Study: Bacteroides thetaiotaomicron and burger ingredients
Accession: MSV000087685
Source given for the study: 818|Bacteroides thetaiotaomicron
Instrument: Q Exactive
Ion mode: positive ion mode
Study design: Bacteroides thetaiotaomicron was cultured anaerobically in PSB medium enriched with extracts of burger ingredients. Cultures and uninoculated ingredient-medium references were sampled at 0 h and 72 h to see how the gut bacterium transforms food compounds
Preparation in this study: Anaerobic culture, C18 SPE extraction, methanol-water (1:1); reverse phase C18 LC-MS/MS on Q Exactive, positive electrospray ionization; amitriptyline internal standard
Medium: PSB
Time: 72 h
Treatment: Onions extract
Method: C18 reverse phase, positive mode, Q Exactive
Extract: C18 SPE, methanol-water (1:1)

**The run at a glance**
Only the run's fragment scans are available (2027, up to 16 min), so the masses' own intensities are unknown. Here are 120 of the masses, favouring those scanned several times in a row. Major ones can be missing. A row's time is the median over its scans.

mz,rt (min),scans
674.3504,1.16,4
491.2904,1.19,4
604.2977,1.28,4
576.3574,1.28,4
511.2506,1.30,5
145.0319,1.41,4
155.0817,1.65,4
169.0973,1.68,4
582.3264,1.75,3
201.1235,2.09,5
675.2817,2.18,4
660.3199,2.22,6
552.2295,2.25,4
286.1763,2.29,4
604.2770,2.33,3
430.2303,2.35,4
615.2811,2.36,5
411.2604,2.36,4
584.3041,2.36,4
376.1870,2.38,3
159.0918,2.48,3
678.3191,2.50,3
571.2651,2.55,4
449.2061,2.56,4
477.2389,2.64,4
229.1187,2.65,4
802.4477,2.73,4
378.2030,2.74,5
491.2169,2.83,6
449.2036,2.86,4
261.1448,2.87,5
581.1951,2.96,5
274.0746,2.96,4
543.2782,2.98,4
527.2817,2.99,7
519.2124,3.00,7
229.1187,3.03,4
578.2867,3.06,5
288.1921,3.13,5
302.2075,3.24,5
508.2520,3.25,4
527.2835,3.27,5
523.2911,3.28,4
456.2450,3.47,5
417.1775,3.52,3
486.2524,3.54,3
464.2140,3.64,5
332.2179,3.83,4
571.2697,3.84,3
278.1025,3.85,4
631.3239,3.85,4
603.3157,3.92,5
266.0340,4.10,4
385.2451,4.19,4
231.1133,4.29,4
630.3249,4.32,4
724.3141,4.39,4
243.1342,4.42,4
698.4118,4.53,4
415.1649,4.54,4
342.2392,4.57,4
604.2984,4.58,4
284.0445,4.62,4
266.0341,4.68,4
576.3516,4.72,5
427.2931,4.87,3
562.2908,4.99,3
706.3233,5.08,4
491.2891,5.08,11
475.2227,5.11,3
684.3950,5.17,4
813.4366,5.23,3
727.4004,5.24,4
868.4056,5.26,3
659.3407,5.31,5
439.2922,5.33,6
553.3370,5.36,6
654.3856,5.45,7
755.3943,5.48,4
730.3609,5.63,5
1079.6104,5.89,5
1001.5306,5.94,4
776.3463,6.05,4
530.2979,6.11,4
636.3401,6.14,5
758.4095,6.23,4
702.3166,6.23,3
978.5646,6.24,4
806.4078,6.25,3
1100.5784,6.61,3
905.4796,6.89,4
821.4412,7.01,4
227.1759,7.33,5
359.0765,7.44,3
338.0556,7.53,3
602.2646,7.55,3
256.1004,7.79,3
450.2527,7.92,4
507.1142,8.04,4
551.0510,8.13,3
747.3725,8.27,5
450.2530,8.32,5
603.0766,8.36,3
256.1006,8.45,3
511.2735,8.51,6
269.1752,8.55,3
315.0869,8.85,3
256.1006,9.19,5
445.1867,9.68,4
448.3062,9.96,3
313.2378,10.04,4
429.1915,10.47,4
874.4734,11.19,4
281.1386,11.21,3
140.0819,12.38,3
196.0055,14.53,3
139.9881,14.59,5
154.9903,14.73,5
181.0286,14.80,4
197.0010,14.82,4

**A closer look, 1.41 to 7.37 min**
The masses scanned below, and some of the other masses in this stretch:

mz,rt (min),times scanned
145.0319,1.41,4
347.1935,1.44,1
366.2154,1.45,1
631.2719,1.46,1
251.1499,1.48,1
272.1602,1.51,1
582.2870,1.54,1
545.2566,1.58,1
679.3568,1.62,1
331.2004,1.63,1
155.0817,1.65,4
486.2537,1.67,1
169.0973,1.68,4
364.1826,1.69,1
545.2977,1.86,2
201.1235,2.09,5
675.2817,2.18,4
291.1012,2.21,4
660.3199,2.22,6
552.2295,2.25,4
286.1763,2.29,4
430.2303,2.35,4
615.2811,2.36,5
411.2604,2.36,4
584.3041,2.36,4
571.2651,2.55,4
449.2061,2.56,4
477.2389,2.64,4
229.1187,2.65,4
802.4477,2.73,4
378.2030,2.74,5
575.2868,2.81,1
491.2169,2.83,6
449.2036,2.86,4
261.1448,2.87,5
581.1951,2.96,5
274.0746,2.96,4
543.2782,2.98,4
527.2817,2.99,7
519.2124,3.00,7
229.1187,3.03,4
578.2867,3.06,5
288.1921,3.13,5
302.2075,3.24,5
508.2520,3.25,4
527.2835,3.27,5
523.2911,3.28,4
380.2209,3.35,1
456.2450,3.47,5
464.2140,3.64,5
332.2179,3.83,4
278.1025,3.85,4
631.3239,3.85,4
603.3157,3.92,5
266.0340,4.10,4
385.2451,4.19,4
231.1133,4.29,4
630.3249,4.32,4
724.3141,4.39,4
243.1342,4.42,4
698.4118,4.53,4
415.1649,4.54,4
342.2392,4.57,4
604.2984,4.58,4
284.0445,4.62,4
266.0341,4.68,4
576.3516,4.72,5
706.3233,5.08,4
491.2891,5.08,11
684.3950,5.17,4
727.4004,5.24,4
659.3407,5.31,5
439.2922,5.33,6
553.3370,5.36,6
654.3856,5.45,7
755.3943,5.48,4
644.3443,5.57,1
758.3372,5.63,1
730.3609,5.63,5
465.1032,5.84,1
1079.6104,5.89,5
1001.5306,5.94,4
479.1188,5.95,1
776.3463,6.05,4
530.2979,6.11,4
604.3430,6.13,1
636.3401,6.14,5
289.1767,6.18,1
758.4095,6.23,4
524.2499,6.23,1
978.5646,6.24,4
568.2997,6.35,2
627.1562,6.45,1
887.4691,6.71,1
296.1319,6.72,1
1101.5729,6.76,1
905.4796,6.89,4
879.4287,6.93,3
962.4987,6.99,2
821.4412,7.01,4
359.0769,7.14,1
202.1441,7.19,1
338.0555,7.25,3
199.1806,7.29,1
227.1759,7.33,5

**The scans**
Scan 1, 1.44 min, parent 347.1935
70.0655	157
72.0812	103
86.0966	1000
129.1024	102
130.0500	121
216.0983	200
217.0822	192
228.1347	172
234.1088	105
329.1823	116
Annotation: Tentatively Ile-Gln-Ser, CCC(C)C(N)C(=O)NC(CCC(N)=O)C(=O)NC(CO)C(=O)O or a related isomer (C14H26N4O6, [M+H]+). Estimated probability 0.51. Likely class: Polypeptides.
Possible structures for C14H26N4O6 [M+H]+ (probability): Ile-Gln-Ser, CCC(C)C(N)C(=O)NC(CCC(N)=O)C(=O)NC(CO)C(=O)O: 20%; Leu-Gln-Ser, CC(C)CC(N)C(=O)NC(CCC(N)=O)C(=O)NC(CO)C(=O)O: 12%; other: 68%

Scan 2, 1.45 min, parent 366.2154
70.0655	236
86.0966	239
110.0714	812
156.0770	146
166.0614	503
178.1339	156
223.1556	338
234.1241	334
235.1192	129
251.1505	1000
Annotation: Tentatively CC(C)CC(N)C(=O)NC(Cc1cnc[nH]1)C(=O)N1CCCC1C(=O)O or a related isomer (C17H27N5O4, [M+H]+). Estimated probability 0.53.
Possible structures for C17H27N5O4 [M+H]+ (probability): CC(C)CC(N)C(=O)NC(Cc1cnc[nH]1)C(=O)N1CCCC1C(=O)O: 39%; CCC(C)C(N)C(=O)NC(Cc1cnc[nH]1)C(=O)N1CCCC1C(=O)O: 17%; other: 44%

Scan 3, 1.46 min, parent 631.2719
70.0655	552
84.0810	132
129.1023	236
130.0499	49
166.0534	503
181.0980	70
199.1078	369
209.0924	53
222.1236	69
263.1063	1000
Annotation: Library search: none. No confident formula. Low-mass fragments fit 129.1023 C6H13N2O+, 84.0810 C5H10N+, 70.0655 C4H8N+. Often a marker: 70.0655 (proline immonium); isomers are possible.

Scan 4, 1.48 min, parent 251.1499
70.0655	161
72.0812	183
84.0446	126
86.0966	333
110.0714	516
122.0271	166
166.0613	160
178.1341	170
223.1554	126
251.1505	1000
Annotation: Best ion formula, uncertain: C12H19N4O2+. Estimated probability 0.55. Likely class: Carboxylic acids and derivatives.

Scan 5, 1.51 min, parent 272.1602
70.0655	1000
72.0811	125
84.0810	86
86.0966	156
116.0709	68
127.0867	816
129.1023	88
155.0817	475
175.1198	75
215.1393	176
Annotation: Tentatively Gly-Pro-Val, CC(C)C(NC(=O)C1CCCN1C(=O)CN)C(=O)O or a related isomer (C12H21N3O4, [M+H]+). Estimated probability 0.67.

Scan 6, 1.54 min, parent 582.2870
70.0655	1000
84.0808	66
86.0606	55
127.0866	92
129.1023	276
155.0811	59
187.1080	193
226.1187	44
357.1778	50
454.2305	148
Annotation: Best ion formula, uncertain: C25H40N7O9+. Estimated probability 0.61.

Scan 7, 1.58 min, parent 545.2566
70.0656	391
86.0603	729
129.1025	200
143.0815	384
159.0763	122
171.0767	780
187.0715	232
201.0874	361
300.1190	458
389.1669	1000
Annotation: Best ion formula, uncertain: C22H37N6O10+. This ion alone may not settle the call. Estimated probability 0.65.

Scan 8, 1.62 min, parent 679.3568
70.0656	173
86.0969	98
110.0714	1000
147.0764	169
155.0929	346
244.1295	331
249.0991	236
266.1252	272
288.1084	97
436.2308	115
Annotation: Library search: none. No confident formula. Low-mass fragments fit 155.0929 C6H11N4O+, 147.0764 C5H11N2O3+, 110.0714 C5H8N3+, 86.0969 C5H12N+, 70.0656 C4H8N+. Often a marker: 110.0714 (histidine immonium), 70.0656 (proline immonium); isomers are possible.

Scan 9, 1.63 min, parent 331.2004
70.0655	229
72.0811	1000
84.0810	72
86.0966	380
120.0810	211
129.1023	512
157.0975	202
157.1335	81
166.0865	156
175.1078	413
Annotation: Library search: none. No confident formula. Low-mass fragments fit 129.1023 C6H13N2O+, 120.0810 C8H10N+, 86.0966 C5H12N+, 72.0811 C4H10N+, 70.0655 C4H8N+. Often a marker: 120.0810 (phenylalanine immonium), 86.0966 (leucine or isoleucine immonium), 70.0655 (proline immonium); isomers are possible.

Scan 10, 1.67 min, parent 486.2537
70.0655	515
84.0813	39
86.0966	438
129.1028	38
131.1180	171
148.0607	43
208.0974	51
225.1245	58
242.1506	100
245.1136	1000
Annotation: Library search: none. No confident formula. Low-mass fragments fit 131.1180 C6H15N2O+, 86.0966 C5H12N+, 70.0655 C4H8N+. Often a marker: 86.0966 (leucine or isoleucine immonium), 70.0655 (proline immonium); isomers are possible.

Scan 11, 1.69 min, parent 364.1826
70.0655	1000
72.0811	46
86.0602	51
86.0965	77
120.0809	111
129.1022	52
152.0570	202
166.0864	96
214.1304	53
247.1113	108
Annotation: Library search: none. Tentative formulas, best first: C13H26N5O7+ 0.08. Low-mass fragments fit 166.0864 C9H12NO2+, 129.1022 C6H13N2O+, 120.0809 C8H10N+, 86.0965 C5H12N+, 70.0655 C4H8N+. Often a marker: 70.0655 (proline immonium); isomers are possible.

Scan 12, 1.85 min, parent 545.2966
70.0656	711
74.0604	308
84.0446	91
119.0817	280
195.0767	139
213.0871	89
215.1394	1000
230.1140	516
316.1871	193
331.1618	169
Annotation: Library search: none. No confident formula. Low-mass fragments fit 119.0817 C4H11N2O2+, 84.0446 C4H6NO+, 74.0604 C3H8NO+, 70.0656 C4H8N+. Often a marker: 70.0656 (proline immonium); isomers are possible.

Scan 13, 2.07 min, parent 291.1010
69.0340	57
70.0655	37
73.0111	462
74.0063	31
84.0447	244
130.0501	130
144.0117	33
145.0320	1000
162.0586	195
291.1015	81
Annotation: [M+H]+ of C11H18N2O5S; best candidate, uncertain: CC=CSCC(NC(=O)CCC(N)C(=O)O)C(=O)O. Estimated probability 0.51.
Possible structures for C11H18N2O5S [M+H]+ (probability): CC=CSCC(NC(=O)CCC(N)C(=O)O)C(=O)O: 51%; other: 49%

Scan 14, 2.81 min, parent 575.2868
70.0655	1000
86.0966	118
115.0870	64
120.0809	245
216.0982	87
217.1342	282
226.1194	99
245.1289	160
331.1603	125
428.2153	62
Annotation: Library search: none. No confident formula. Low-mass fragments fit 120.0809 C8H10N+, 115.0870 C5H11N2O+, 86.0966 C5H12N+, 70.0655 C4H8N+. Often a marker: 120.0809 (phenylalanine immonium), 70.0655 (proline immonium); isomers are possible.

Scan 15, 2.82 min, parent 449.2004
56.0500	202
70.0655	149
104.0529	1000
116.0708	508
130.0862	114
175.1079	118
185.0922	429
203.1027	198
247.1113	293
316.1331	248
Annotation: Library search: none. No confident formula. Low-mass fragments fit 130.0862 C6H12NO2+, 116.0708 C5H10NO2+, 70.0655 C4H8N+, 56.0500 C3H6N+.

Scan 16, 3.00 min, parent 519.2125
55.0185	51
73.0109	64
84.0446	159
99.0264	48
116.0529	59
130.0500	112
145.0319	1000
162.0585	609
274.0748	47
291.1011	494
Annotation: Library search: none. Tentative formulas, best first: C21H35N4O9S+ 0.10. Low-mass fragments fit 130.0500 C5H8NO3+, 84.0446 C4H6NO+. Often a marker: 84.0446 (glutamate or glutamine fragment); isomers are possible.

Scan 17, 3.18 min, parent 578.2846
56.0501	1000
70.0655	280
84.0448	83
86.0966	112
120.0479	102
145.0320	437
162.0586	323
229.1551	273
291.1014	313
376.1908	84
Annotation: Ion C24H44N5O9S+, likely [M+H]+ of C24H43N5O9S; structure open. Estimated probability 0.85.

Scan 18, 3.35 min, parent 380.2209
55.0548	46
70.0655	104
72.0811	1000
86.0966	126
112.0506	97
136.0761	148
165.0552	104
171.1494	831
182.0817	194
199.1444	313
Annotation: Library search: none. No confident formula. Low-mass fragments fit 171.1494 C9H19N2O+, 136.0761 C8H10NO+, 86.0966 C5H12N+, 72.0811 C4H10N+, 70.0655 C4H8N+.

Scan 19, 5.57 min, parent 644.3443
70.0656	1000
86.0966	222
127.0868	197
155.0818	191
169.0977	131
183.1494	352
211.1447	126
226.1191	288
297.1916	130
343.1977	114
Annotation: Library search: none. No confident formula. Low-mass fragments fit 169.0977 C8H13N2O2+, 155.0818 C7H11N2O2+, 127.0868 C6H11N2O+, 86.0966 C5H12N+, 70.0656 C4H8N+. Often a marker: 86.0966 (leucine or isoleucine immonium), 70.0656 (proline immonium); isomers are possible.

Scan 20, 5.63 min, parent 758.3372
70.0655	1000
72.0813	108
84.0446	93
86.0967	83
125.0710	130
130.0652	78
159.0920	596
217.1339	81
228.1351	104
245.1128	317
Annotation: Best ion formula, uncertain: C35H48N7O12+. This ion alone may not settle the call. Estimated probability 0.64.

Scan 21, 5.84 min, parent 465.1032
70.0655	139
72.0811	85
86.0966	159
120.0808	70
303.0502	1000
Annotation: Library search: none. No confident formula. Mass differences fit C6H10O5 to 303.0502. Low-mass fragments fit 120.0808 C8H10N+, 86.0966 C5H12N+, 72.0811 C4H10N+, 70.0655 C4H8N+. Often a marker: 86.0966 (leucine or isoleucine immonium); isomers are possible.

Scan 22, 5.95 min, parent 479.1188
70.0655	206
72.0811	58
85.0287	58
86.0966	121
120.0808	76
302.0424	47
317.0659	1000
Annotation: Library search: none. No confident formula. Mass differences fit C6H10O5 to 317.0659. Low-mass fragments fit 120.0808 C8H10N+, 86.0966 C5H12N+, 85.0287 C4H5O2+, 72.0811 C4H10N+, 70.0655 C4H8N+. Often a marker: 70.0655 (proline immonium); isomers are possible.

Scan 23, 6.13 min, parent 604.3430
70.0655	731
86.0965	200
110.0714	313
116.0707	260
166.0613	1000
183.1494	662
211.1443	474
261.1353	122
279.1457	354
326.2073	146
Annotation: Ion C29H46N7O7+, likely [M+H]+ of C29H45N7O7; structure open. Estimated probability 0.99. Likely class: Polypeptides.

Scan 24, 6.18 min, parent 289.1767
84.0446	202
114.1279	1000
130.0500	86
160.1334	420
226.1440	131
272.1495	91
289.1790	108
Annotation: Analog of gamma-Glutamylleucine (CC(C)CC(NC(=O)CCC(N)C(=O)O)C(=O)O); mass difference +28.0313, +C2H4. Ion C13H25N2O5+, neutral C13H24N2O5.

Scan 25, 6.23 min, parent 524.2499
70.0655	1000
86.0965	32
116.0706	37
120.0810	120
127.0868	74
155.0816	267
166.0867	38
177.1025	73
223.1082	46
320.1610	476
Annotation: Ion C27H34N5O6+, likely [M+H]+ of C27H33N5O6; structure open. Estimated probability 0.99.
Possible structures for C27H33N5O6 [M+H]+ (probability): NCC(=O)NC(Cc1ccccc1)C(=O)N1CCCC1C(=O)NCC(=O)NC(Cc1ccccc1)C(=O)O (in silico): 21%; other: 79%

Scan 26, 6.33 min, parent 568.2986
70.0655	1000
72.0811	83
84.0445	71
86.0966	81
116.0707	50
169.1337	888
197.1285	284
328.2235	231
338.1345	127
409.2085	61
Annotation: Ion C26H42N5O9+, likely [M+H]+ of C26H41N5O9; structure open. Estimated probability 0.99.
Possible structures for C26H41N5O9 [M+H]+ (probability): CC(C)CC(NC(=O)C(NC(=O)C1CCCN1C(=O)C(CCC(=O)O)NC(=O)C1CCC(=O)N1)C(C)C)C(=O)O (in silico): 12%; other: 88%

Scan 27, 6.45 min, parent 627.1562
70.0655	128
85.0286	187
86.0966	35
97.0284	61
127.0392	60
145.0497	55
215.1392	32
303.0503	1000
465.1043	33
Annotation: Level 2: C27H30O17 | [M+H]+ | O=c1c(OC2OC(CO)C(OC3OC(CO)C(O)C(O)C3O)C(O)C2O)c(-c2ccc(O)c(O)c2)oc2cc(O)cc(O)c12 Alternative with the same formula: Quercetin 3-O-sophoroside (O=c1c(OC2OC(CO)C(O)C(O)C2OC2OC(CO)C(O)C(O)C2O)c(-c2ccc(O)c(O)c2)oc2cc(O)cc(O)c12).

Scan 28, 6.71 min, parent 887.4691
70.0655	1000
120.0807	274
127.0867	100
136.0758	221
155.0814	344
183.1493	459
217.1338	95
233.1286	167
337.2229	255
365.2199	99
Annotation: Ion C46H63N8O10+, likely [M+H]+ of C46H62N8O10; structure open. Estimated probability 0.97.
Possible structures for C46H62N8O10 [M+H]+ (probability): CCC(C)C(NC(=O)C1CCCN1C(=O)CNC(=O)C1CCCN1C(=O)C(Cc1ccccc1)NC(=O)C1CCCN1C(=O)C(N)Cc1ccc(O)cc1)C(=O)N1CCCC1C(=O)O: 49%; CC(C)CC(NC(=O)C1CCCN1C(=O)CNC(=O)C1CCCN1C(=O)C(Cc1ccccc1)NC(=O)C1CCCN1C(=O)C(N)Cc1ccc(O)cc1)C(=O)N1CCCC1C(=O)O (in silico): 4%; other: 47%

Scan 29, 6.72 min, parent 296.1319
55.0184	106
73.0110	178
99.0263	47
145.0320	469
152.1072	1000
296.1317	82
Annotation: Best ion formula, uncertain: C15H22NO3S+. Estimated probability 0.59.

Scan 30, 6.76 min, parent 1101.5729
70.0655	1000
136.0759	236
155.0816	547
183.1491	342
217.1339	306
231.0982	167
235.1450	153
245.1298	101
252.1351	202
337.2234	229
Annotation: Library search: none. No confident formula. Low-mass fragments fit 155.0816 C7H11N2O2+, 136.0759 C8H10NO+, 70.0655 C4H8N+. Often a marker: 136.0759 (tyrosine immonium), 70.0655 (proline immonium); isomers are possible.

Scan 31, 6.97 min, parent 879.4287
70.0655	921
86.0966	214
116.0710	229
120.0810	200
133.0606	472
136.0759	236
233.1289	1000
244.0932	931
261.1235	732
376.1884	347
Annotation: Ion C43H59N8O12+, likely [M+H]+ of C43H58N8O12; structure open. Estimated probability 0.99.

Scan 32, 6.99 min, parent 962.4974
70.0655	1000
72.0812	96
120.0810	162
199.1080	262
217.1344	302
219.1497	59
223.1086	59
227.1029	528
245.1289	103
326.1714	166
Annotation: The ion is C48H68N9O12+. Estimated probability 0.91.

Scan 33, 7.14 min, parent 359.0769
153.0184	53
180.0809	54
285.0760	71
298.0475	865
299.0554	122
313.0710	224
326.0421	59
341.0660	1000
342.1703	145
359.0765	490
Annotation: Ion C18H15O8+, likely [M+H]+ of C18H14O8; structure open. Estimated probability 0.92.

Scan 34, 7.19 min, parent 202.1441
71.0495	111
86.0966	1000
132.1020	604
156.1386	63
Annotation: Ion C10H20NO3+, likely [M+H]+ of C10H19NO3; structure open. Estimated probability 1.00. Likely class: Carboxylic acids and derivatives.

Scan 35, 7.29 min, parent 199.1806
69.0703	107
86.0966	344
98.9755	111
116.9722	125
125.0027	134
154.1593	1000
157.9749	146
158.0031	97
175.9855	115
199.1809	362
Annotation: Best ion formula, uncertain: C11H23N2O+. Possibly formed in the source. Estimated probability 0.76.

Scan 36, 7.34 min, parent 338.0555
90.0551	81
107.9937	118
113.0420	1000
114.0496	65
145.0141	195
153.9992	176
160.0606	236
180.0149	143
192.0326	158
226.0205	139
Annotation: Best ion formula, uncertain: C12H20NO4S3+. Estimated probability 0.59.

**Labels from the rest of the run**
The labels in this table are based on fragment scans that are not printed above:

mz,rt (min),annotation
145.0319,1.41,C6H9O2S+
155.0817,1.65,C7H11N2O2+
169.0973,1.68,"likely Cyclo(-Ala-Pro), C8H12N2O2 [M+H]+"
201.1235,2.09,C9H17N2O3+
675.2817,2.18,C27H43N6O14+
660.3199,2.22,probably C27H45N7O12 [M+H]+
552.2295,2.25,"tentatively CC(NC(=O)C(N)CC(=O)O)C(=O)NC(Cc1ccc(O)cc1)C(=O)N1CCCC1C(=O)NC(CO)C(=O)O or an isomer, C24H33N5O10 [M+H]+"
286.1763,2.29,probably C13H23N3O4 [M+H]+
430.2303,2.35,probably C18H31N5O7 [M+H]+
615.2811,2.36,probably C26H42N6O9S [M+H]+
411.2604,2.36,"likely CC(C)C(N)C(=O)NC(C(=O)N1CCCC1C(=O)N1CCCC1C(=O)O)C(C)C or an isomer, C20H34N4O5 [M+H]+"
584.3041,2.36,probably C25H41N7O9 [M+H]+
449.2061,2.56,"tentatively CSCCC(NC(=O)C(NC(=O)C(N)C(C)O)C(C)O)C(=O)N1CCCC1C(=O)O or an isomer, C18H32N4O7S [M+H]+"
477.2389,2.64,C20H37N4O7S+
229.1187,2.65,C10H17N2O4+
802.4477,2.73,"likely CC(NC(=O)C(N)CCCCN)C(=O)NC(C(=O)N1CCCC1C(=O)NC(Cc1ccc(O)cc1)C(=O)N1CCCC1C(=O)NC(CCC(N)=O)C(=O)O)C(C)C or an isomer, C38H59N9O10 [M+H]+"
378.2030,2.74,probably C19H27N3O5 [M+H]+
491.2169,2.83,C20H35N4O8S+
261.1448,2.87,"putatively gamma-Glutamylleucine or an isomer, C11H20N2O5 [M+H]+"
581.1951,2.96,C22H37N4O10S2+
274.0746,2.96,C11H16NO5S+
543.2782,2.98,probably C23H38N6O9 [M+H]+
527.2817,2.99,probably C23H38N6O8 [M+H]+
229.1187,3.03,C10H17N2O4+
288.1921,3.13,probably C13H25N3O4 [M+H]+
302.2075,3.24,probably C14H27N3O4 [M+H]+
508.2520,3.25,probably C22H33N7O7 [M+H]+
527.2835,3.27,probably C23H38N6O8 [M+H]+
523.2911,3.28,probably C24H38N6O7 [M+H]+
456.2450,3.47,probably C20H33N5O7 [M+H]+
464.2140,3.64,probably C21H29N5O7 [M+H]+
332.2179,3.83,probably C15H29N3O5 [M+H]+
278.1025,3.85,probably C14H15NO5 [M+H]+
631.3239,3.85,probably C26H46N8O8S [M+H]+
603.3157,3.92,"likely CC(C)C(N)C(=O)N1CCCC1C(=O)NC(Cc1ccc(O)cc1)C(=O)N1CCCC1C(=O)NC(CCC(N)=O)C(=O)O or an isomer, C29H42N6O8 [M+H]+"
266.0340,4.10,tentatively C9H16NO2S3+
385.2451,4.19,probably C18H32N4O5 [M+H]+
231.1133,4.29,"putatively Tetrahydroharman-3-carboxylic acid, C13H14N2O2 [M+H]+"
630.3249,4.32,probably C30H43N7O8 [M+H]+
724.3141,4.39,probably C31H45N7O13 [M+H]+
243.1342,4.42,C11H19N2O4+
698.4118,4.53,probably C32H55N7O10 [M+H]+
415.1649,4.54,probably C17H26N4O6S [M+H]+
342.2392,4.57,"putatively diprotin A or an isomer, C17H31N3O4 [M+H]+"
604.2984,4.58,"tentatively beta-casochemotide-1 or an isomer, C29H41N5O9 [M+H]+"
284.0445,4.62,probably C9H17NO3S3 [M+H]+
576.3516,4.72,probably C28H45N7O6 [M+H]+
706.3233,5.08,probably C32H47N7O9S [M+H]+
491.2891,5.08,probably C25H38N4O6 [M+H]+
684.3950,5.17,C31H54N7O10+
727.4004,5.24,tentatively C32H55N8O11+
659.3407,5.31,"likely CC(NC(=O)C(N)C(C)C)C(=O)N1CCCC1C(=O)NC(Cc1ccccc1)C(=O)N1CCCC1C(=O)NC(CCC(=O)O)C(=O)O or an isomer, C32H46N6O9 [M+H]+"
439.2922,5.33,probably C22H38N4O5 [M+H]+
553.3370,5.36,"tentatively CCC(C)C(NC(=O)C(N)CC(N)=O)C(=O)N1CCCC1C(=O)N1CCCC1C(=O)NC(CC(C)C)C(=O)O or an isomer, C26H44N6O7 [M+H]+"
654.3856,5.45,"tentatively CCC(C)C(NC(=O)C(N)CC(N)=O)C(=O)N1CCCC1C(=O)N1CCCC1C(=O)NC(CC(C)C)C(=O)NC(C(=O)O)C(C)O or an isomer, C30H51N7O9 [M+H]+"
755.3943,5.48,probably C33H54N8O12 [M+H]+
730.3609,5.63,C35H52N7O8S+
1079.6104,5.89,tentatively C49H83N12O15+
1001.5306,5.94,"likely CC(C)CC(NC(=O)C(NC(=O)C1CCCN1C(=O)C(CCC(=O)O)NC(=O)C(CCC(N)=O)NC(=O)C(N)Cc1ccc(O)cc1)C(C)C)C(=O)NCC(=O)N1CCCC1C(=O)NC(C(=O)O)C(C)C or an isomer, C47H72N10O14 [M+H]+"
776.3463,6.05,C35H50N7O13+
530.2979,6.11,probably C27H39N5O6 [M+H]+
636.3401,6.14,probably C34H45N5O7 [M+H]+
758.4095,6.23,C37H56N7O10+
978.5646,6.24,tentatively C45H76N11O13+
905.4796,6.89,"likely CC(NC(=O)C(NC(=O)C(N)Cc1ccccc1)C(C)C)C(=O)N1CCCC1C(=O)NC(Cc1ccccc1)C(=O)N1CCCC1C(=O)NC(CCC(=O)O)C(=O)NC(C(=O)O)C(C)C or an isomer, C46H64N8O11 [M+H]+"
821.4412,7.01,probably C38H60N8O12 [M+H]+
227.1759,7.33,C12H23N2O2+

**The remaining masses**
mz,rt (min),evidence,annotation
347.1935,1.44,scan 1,"tentatively Ile-Gln-Ser or an isomer, C14H26N4O6 [M+H]+"
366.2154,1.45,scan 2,"tentatively CC(C)CC(N)C(=O)NC(Cc1cnc[nH]1)C(=O)N1CCCC1C(=O)O or an isomer, C17H27N5O4 [M+H]+"
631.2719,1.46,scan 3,unknown
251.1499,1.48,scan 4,tentatively C12H19N4O2+
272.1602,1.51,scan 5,"tentatively Gly-Pro-Val or an isomer, C12H21N3O4 [M+H]+"
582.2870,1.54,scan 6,tentatively C25H40N7O9+
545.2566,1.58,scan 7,tentatively C22H37N6O10+
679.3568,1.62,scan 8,unknown
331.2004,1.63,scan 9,unknown
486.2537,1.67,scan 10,unknown
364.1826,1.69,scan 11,unknown
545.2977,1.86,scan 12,unknown
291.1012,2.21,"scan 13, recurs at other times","tentatively CC=CSCC(NC(=O)CCC(N)C(=O)O)C(=O)O, C11H18N2O5S [M+H]+ (perhaps background, or a peak's tail)"
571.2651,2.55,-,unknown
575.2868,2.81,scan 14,unknown
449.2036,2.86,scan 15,unknown
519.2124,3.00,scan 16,unknown
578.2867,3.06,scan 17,probably C24H43N5O9S [M+H]+
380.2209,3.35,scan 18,unknown
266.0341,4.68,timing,probably [M+H-H2O]+ of the molecule that gives 284.0445 (C9H17NO3S3)
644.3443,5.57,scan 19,unknown
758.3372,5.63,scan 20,tentatively C35H48N7O12+
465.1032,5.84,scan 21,unknown
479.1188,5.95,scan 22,unknown
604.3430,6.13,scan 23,probably C29H45N7O7 [M+H]+
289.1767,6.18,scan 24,C13H25N2O5+
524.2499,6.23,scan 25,probably C27H33N5O6 [M+H]+
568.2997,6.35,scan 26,probably C26H41N5O9 [M+H]+
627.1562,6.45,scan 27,"putatively O=c1c(OC2OC(CO)C(OC3OC(CO)C(O)C(O)C3O)C(O)C2O)c(-c2ccc(O)c(O)c2)oc2cc(O)cc(O)c12 or an isomer, C27H30O17 [M+H]+"
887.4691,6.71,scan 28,probably C46H62N8O10 [M+H]+
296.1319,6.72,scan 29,tentatively C15H22NO3S+
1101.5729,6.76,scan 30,unknown
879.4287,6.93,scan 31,probably C43H58N8O12 [M+H]+
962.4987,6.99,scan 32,C48H68N9O12+
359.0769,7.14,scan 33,probably C18H14O8 [M+H]+
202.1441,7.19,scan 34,probably C10H19NO3 [M+H]+
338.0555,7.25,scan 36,tentatively C12H20NO4S3+
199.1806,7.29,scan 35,tentatively C11H23N2O+

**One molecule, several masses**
- At 4.62 min, 2 masses probably come from one molecule, C9H17NO3S3: 284.0445 [M+H]+ and 266.0341 [M+H-H2O]+.